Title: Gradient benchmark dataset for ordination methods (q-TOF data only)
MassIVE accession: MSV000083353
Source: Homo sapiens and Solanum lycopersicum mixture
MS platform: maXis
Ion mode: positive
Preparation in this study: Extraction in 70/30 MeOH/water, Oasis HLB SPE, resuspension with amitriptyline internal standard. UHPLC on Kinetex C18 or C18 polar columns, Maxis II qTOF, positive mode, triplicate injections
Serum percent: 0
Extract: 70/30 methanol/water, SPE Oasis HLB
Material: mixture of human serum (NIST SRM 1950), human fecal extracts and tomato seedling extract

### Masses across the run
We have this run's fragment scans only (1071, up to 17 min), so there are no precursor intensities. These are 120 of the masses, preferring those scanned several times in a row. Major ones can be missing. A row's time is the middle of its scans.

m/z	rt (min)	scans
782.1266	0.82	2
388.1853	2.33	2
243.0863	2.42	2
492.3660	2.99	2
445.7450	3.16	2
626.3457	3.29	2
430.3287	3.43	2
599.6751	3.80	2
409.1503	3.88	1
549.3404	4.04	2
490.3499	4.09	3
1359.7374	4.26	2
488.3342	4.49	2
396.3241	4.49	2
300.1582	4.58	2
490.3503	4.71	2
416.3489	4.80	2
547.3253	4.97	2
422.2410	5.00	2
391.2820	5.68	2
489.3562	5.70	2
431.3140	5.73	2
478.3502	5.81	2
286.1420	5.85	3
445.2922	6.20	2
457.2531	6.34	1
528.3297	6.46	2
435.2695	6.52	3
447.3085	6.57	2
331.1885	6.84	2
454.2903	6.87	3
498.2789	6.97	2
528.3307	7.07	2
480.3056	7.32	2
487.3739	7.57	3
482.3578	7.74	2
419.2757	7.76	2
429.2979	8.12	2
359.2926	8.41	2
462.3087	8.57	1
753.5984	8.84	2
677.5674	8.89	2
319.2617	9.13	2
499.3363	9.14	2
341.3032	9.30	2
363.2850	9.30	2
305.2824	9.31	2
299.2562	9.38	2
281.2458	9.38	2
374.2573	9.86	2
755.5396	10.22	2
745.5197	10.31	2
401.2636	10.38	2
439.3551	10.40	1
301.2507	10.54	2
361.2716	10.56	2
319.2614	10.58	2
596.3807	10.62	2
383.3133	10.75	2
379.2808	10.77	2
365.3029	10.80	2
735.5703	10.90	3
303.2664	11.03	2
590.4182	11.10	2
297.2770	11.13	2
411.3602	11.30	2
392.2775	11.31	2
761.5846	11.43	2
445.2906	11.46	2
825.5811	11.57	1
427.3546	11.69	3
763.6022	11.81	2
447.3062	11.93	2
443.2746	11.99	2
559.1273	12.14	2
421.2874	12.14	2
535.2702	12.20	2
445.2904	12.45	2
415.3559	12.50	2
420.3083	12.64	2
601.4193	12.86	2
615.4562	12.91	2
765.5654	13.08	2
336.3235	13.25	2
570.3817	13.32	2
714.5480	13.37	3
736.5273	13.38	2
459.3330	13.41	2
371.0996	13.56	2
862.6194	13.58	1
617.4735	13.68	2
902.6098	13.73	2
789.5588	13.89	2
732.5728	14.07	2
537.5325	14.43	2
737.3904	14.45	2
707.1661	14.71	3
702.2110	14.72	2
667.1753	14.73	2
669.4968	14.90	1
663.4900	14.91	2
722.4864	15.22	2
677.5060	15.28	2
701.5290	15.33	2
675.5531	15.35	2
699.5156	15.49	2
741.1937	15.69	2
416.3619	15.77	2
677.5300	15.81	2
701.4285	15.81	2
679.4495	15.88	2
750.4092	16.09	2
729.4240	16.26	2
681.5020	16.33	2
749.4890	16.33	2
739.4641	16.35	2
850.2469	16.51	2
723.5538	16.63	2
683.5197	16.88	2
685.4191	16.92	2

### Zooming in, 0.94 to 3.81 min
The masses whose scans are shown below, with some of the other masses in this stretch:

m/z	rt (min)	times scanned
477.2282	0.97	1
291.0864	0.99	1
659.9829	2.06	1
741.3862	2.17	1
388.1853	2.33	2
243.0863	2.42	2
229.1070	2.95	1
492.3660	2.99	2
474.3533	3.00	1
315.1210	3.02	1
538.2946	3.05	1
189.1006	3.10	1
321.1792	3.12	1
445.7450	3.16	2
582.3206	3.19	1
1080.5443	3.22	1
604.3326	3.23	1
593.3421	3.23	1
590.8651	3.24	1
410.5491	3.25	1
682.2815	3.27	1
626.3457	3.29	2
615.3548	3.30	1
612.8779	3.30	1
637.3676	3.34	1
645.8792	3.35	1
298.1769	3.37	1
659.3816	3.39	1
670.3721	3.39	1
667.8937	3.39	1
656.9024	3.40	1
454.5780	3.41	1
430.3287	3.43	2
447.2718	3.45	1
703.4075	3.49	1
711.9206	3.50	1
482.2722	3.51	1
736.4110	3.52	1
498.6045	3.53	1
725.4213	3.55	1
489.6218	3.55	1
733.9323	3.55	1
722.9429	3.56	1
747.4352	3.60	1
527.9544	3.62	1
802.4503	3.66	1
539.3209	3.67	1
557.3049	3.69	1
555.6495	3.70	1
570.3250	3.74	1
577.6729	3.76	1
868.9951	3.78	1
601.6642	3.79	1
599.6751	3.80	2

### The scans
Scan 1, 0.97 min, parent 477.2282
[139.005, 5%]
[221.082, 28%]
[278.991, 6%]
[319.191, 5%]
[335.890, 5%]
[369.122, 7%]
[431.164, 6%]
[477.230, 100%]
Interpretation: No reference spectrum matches. Tentative formulas, best first: C29H34ClN2O2+ 0.27.

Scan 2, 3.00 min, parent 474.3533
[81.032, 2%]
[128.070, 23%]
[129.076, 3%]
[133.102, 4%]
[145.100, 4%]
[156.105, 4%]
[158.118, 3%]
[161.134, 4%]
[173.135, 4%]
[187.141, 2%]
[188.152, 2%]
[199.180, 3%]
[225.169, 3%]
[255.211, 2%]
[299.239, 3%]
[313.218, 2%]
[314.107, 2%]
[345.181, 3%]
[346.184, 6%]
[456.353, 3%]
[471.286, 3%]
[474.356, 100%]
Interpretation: Best ion formula, uncertain: C29H48NO4+. This scan alone may not settle the call.

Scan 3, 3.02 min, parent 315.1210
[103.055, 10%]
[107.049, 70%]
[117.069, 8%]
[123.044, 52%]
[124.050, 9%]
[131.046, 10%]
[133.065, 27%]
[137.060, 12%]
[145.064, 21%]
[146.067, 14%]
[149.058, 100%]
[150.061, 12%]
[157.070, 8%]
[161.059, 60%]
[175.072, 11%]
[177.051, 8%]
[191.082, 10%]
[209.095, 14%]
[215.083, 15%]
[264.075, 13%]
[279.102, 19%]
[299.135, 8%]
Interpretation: C18H19O5+; most likely C18H18O5 as [M+H]+. No structure assigned.
Assigned peaks:
103.055: C8H7+
107.049: C7H7O+
117.069: C9H9+
123.044: C7H7O2+
133.065: C9H9O+
137.060: C8H9O2+
145.064: C10H9O+
161.059: C10H9O2+
209.095: C15H13O+
279.102: C18H15O3+
Possible structures for C18H18O5 [M+H]+ (probability):
2'-Hydroxyenterolactone, O=C1OCC(Cc2cccc(O)c2O)C1Cc1cccc(O)c1 (20%)
4'-Hydroxyenterolactone, O=C1OCC(Cc2ccc(O)c(O)c2)C1Cc1cccc(O)c1 (14%)
6'-Hydroxyenterolactone, O=C1OCC(Cc2cc(O)ccc2O)C1Cc1cccc(O)c1 (3%)
none of these (63%)

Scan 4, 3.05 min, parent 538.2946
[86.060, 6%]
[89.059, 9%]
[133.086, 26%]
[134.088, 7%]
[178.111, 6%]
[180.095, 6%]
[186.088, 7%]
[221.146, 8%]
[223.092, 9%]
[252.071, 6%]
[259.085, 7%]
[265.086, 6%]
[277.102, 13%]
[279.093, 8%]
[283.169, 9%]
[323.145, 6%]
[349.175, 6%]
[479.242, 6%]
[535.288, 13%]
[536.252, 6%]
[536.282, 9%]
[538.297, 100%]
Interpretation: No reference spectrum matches. Formula: undetermined. By mass alone: 133.086 C6H13O3+, 89.059 C4H9O2+, 86.060 C4H8NO+. Often a marker: 133.086 (polyethylene glycol unit), 89.059 (polyethylene glycol unit); isomers are possible.

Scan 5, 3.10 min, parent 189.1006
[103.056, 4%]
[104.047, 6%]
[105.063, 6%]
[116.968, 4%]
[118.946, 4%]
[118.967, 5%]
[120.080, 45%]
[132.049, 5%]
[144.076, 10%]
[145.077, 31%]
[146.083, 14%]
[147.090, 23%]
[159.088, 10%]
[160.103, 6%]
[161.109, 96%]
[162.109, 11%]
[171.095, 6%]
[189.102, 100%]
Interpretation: Ion formula C11H13N2O+; adduct and structure open. This scan alone may not settle the call.

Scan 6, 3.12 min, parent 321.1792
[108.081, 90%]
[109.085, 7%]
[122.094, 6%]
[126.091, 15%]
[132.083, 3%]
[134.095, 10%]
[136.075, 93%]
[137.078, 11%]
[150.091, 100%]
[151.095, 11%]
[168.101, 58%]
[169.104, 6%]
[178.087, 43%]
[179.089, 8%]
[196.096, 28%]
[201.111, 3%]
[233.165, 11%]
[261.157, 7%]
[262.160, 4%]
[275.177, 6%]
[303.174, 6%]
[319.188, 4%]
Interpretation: C17H25N2O4+; most likely C17H24N2O4 as [M+H]+. No structure assigned.
Assigned peaks:
108.081: C7H10N+
126.091: C7H12NO+
136.075: C8H10NO+
150.091: C9H12NO+
168.101: C9H14NO2+
196.096: C10H14NO3+
233.165: C14H21N2O+

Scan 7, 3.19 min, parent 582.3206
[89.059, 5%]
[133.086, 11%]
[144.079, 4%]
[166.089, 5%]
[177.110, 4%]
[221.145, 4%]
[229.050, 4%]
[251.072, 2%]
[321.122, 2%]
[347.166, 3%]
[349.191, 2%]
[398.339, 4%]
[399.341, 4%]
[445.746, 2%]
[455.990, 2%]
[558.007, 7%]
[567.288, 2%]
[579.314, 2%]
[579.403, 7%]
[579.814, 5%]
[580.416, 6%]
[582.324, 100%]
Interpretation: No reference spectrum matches. Formula: undetermined. By mass alone: 133.086 C6H13O3+, 89.059 C4H9O2+. Often a marker: 133.086 (polyethylene glycol unit), 89.059 (polyethylene glycol unit); isomers are possible.

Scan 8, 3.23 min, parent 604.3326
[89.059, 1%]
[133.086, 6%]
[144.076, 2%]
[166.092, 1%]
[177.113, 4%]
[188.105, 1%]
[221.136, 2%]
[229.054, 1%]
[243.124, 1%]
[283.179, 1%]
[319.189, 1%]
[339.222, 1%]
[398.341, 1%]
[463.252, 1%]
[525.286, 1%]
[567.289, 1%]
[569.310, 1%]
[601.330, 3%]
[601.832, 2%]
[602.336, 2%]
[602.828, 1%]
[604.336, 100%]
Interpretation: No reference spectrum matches. Formula: undetermined. By mass alone: 144.076 C5H10N3O2+, 133.086 C6H13O3+, 89.059 C4H9O2+. Often a marker: 133.086 (polyethylene glycol unit), 89.059 (polyethylene glycol unit); isomers are possible.

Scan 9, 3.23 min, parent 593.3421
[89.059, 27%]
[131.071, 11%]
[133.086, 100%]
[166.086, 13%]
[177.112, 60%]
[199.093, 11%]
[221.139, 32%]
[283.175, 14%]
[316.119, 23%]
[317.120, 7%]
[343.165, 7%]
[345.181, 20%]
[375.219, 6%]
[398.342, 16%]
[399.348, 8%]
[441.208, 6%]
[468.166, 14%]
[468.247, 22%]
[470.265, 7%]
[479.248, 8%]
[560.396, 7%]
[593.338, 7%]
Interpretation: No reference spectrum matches. Formula: undetermined. By mass alone: 133.086 C6H13O3+, 89.059 C4H9O2+. Often a marker: 133.086 (polyethylene glycol unit), 89.059 (polyethylene glycol unit); isomers are possible.

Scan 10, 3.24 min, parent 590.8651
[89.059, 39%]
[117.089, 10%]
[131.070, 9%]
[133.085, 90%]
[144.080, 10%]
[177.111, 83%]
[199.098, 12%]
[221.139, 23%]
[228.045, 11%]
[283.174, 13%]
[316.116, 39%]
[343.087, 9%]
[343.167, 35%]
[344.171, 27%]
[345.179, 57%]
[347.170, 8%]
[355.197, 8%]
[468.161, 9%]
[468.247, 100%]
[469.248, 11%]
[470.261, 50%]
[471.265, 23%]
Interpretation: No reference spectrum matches. Formula: undetermined. By mass alone: 131.070 C6H11O3+, 89.059 C4H9O2+. Often a marker: 89.059 (polyethylene glycol unit); isomers are possible.

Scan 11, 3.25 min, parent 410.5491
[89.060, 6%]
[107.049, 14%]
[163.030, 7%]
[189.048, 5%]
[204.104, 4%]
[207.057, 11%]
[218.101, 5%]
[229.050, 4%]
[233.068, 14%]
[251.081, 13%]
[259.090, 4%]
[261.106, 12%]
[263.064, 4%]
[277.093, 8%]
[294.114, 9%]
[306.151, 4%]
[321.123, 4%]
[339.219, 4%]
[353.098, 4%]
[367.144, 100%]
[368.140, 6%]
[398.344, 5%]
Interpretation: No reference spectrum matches. Formula: undetermined. By mass alone: 107.049 C7H7O+, 89.060 C4H9O2+.

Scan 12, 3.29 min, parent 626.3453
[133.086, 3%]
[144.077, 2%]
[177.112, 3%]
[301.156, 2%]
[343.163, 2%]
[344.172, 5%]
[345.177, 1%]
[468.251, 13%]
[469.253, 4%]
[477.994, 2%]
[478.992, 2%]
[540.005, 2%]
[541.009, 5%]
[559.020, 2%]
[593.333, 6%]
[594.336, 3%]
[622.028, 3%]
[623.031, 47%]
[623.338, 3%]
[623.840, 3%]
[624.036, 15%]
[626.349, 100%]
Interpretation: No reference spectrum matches. Formula: undetermined. By mass alone: 144.077 C5H10N3O2+, 133.086 C6H13O3+.

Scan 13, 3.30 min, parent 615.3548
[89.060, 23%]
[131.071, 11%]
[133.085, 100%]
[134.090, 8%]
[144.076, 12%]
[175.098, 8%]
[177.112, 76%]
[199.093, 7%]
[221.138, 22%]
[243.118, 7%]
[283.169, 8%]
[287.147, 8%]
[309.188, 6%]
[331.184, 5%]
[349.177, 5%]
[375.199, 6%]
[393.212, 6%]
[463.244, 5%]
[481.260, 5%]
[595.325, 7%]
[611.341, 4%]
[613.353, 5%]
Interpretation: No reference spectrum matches. Formula: undetermined. By mass alone: 144.076 C5H10N3O2+, 131.071 C6H11O3+, 89.060 C4H9O2+. Often a marker: 89.060 (polyethylene glycol unit); isomers are possible.

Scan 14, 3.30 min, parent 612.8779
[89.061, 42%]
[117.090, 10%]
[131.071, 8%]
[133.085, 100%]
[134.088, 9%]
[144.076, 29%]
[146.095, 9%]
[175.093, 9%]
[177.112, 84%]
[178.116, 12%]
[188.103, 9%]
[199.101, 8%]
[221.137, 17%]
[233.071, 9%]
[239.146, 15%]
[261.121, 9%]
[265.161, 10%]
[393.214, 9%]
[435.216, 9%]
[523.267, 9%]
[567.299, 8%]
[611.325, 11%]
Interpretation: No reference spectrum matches. Formula: undetermined. By mass alone: 146.095 C10H12N+, 144.076 C5H10N3O2+, 131.071 C6H11O3+.

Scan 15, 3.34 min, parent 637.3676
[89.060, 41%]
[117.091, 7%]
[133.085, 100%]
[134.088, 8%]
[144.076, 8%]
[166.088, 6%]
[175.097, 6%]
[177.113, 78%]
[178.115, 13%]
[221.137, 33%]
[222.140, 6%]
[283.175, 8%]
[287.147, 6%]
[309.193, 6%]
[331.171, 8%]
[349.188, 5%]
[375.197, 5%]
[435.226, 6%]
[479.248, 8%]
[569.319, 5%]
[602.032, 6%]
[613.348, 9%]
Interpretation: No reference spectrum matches. Formula: undetermined. By mass alone: 144.076 C5H10N3O2+, 117.091 C6H13O2+, 89.060 C4H9O2+. Often a marker: 89.060 (polyethylene glycol unit); isomers are possible.

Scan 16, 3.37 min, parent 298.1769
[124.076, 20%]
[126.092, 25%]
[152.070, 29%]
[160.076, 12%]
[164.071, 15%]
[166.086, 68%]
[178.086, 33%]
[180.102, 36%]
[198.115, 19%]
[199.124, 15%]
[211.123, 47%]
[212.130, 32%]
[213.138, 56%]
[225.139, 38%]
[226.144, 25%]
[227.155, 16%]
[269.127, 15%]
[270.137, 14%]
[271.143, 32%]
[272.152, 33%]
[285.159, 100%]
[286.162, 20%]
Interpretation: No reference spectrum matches. Formula: undetermined. By mass alone: 166.086 C9H12NO2+, 152.070 C8H10NO2+.

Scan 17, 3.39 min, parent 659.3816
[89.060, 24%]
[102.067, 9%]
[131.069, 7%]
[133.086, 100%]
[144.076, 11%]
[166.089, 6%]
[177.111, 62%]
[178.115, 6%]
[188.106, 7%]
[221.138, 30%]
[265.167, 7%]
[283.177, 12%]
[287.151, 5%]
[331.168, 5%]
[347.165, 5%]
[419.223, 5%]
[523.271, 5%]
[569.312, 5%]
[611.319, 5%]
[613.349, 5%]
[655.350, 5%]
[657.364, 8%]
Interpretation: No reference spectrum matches. Formula: undetermined. By mass alone: 144.076 C5H10N3O2+, 133.086 C6H13O3+, 89.060 C4H9O2+. Often a marker: 133.086 (polyethylene glycol unit), 89.060 (polyethylene glycol unit); isomers are possible.

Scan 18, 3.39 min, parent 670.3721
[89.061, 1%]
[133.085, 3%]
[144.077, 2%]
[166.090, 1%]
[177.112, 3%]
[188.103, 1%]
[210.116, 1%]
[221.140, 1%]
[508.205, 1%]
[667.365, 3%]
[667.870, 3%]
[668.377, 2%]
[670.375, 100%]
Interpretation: Best ion formula, uncertain: C32H57NNaO12+. Another ion of the same compound would help confirm this.

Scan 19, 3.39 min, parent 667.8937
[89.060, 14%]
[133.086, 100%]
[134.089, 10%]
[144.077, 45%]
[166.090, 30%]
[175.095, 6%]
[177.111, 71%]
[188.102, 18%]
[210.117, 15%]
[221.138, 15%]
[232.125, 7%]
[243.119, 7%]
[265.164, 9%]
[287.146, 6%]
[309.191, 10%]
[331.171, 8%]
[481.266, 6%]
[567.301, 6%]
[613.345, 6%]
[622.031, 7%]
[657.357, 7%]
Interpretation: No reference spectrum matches. Formula: undetermined. By mass alone: 133.086 C6H13O3+, 89.060 C4H9O2+. Often a marker: 133.086 (polyethylene glycol unit); isomers are possible.

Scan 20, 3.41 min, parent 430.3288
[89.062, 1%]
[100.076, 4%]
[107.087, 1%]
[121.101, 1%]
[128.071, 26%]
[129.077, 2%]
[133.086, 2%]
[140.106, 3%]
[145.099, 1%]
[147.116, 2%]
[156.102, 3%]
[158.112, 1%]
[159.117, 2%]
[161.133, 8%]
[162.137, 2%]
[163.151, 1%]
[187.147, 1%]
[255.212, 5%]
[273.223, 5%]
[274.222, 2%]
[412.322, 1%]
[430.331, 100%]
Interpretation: Best ion formula, uncertain: C27H44NO3+. This scan alone may not settle the call.
Assigned peaks:
100.076: C5H10NO+
121.101: C9H13+
128.071: C6H10NO2+
140.106: C8H14NO+
147.116: C11H15+
156.102: C8H14NO2+
159.117: C12H15+
187.147: C14H19+
412.322: C27H42NO2+
430.331: C27H44NO3+ (precursor)

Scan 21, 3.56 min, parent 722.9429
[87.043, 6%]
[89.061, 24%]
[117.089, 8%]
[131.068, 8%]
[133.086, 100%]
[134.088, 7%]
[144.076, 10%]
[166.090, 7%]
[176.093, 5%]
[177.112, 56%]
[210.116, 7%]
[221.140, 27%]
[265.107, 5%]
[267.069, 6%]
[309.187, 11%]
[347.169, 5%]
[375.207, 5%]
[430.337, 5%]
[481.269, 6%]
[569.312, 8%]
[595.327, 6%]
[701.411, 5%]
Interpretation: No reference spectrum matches. Formula: undetermined. By mass alone: 144.076 C5H10N3O2+, 133.086 C6H13O3+, 87.043 C4H7O2+. Often a marker: 133.086 (polyethylene glycol unit); isomers are possible.

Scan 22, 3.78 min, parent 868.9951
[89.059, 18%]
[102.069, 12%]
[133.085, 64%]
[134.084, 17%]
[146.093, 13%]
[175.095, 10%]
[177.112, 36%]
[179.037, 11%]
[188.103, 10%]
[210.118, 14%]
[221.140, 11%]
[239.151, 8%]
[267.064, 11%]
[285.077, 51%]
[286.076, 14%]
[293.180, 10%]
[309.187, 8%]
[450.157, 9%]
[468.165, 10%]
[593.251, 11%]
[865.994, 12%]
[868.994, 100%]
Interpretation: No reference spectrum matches. Formula: undetermined. By mass alone: 89.059 C4H9O2+. Often a marker: 89.059 (polyethylene glycol unit); isomers are possible.

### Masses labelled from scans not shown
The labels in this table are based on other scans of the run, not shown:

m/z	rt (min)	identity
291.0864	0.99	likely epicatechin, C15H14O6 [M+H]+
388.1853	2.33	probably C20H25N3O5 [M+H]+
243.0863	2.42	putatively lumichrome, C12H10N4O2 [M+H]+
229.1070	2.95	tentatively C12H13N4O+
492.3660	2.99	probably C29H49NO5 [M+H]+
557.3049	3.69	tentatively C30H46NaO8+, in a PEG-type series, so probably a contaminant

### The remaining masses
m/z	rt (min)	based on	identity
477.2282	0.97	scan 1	unknown
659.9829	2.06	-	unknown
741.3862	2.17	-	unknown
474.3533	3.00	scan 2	tentatively C29H48NO4+
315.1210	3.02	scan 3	probably C18H18O5 [M+H]+
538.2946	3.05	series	probably a PEG-type polymer or detergent, one of a series with steps of C2H4O
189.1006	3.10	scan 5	probably C11H13N2O+
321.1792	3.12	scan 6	probably C17H24N2O4 [M+H]+
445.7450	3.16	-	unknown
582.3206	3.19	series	probably a PEG-type polymer or detergent, one of a series with steps of C2H4O
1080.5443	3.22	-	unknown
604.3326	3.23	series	probably a PEG-type polymer or detergent, one of a series with steps of C2H4O
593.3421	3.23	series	probably a PEG-type polymer or detergent, one of a series with steps of C2H4O
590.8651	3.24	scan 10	unknown
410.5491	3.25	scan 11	unknown
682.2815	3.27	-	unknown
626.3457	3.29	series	probably a PEG-type polymer or detergent, one of a series with steps of C2H4O
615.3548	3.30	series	probably a PEG-type polymer or detergent, one of a series with steps of C2H4O
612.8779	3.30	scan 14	unknown
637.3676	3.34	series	probably a PEG-type polymer or detergent, one of a series with steps of C2H4O
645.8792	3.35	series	probably a PEG-type polymer or detergent, one of a series with steps of C2H4O
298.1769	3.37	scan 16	unknown
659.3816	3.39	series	probably a PEG-type polymer or detergent, one of a series with steps of C2H4O
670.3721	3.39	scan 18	tentatively C32H57NNaO12+, in a PEG-type series, so probably a contaminant
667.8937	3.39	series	probably a PEG-type polymer or detergent, one of a series with steps of C2H4O
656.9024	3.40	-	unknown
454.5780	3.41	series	probably a PEG-type polymer or detergent, one of a series with steps of C2H4O
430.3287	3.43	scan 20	tentatively C27H44NO3+
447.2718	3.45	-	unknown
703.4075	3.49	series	probably a PEG-type polymer or detergent, one of a series with steps of C2H4O
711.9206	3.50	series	probably a PEG-type polymer or detergent, one of a series with steps of C2H4O
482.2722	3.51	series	probably a PEG-type polymer or detergent, one of a series with steps of C2H4O
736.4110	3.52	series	probably a PEG-type polymer or detergent, one of a series with steps of C2H4O
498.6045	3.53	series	probably a PEG-type polymer or detergent, one of a series with steps of C2H4O
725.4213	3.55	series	probably a PEG-type polymer or detergent, one of a series with steps of C2H4O
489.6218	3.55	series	probably a PEG-type polymer or detergent, one of a series with steps of C2H4O
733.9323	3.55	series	probably a PEG-type polymer or detergent, one of a series with steps of C2H4O
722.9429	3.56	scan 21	unknown
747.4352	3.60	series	probably a PEG-type polymer or detergent, one of a series with steps of C2H4O
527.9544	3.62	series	probably a PEG-type polymer or detergent, one of a series with steps of C2H4O
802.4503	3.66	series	probably a PEG-type polymer or detergent, one of a series with steps of C2H4O
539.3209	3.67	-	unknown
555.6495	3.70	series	probably a PEG-type polymer or detergent, one of a series with steps of C2H4O
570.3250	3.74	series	probably a PEG-type polymer or detergent, one of a series with steps of C2H4O
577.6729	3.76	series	probably a PEG-type polymer or detergent, one of a series with steps of C2H4O
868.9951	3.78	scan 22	unknown
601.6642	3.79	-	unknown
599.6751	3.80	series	probably a PEG-type polymer or detergent, one of a series with steps of C2H4O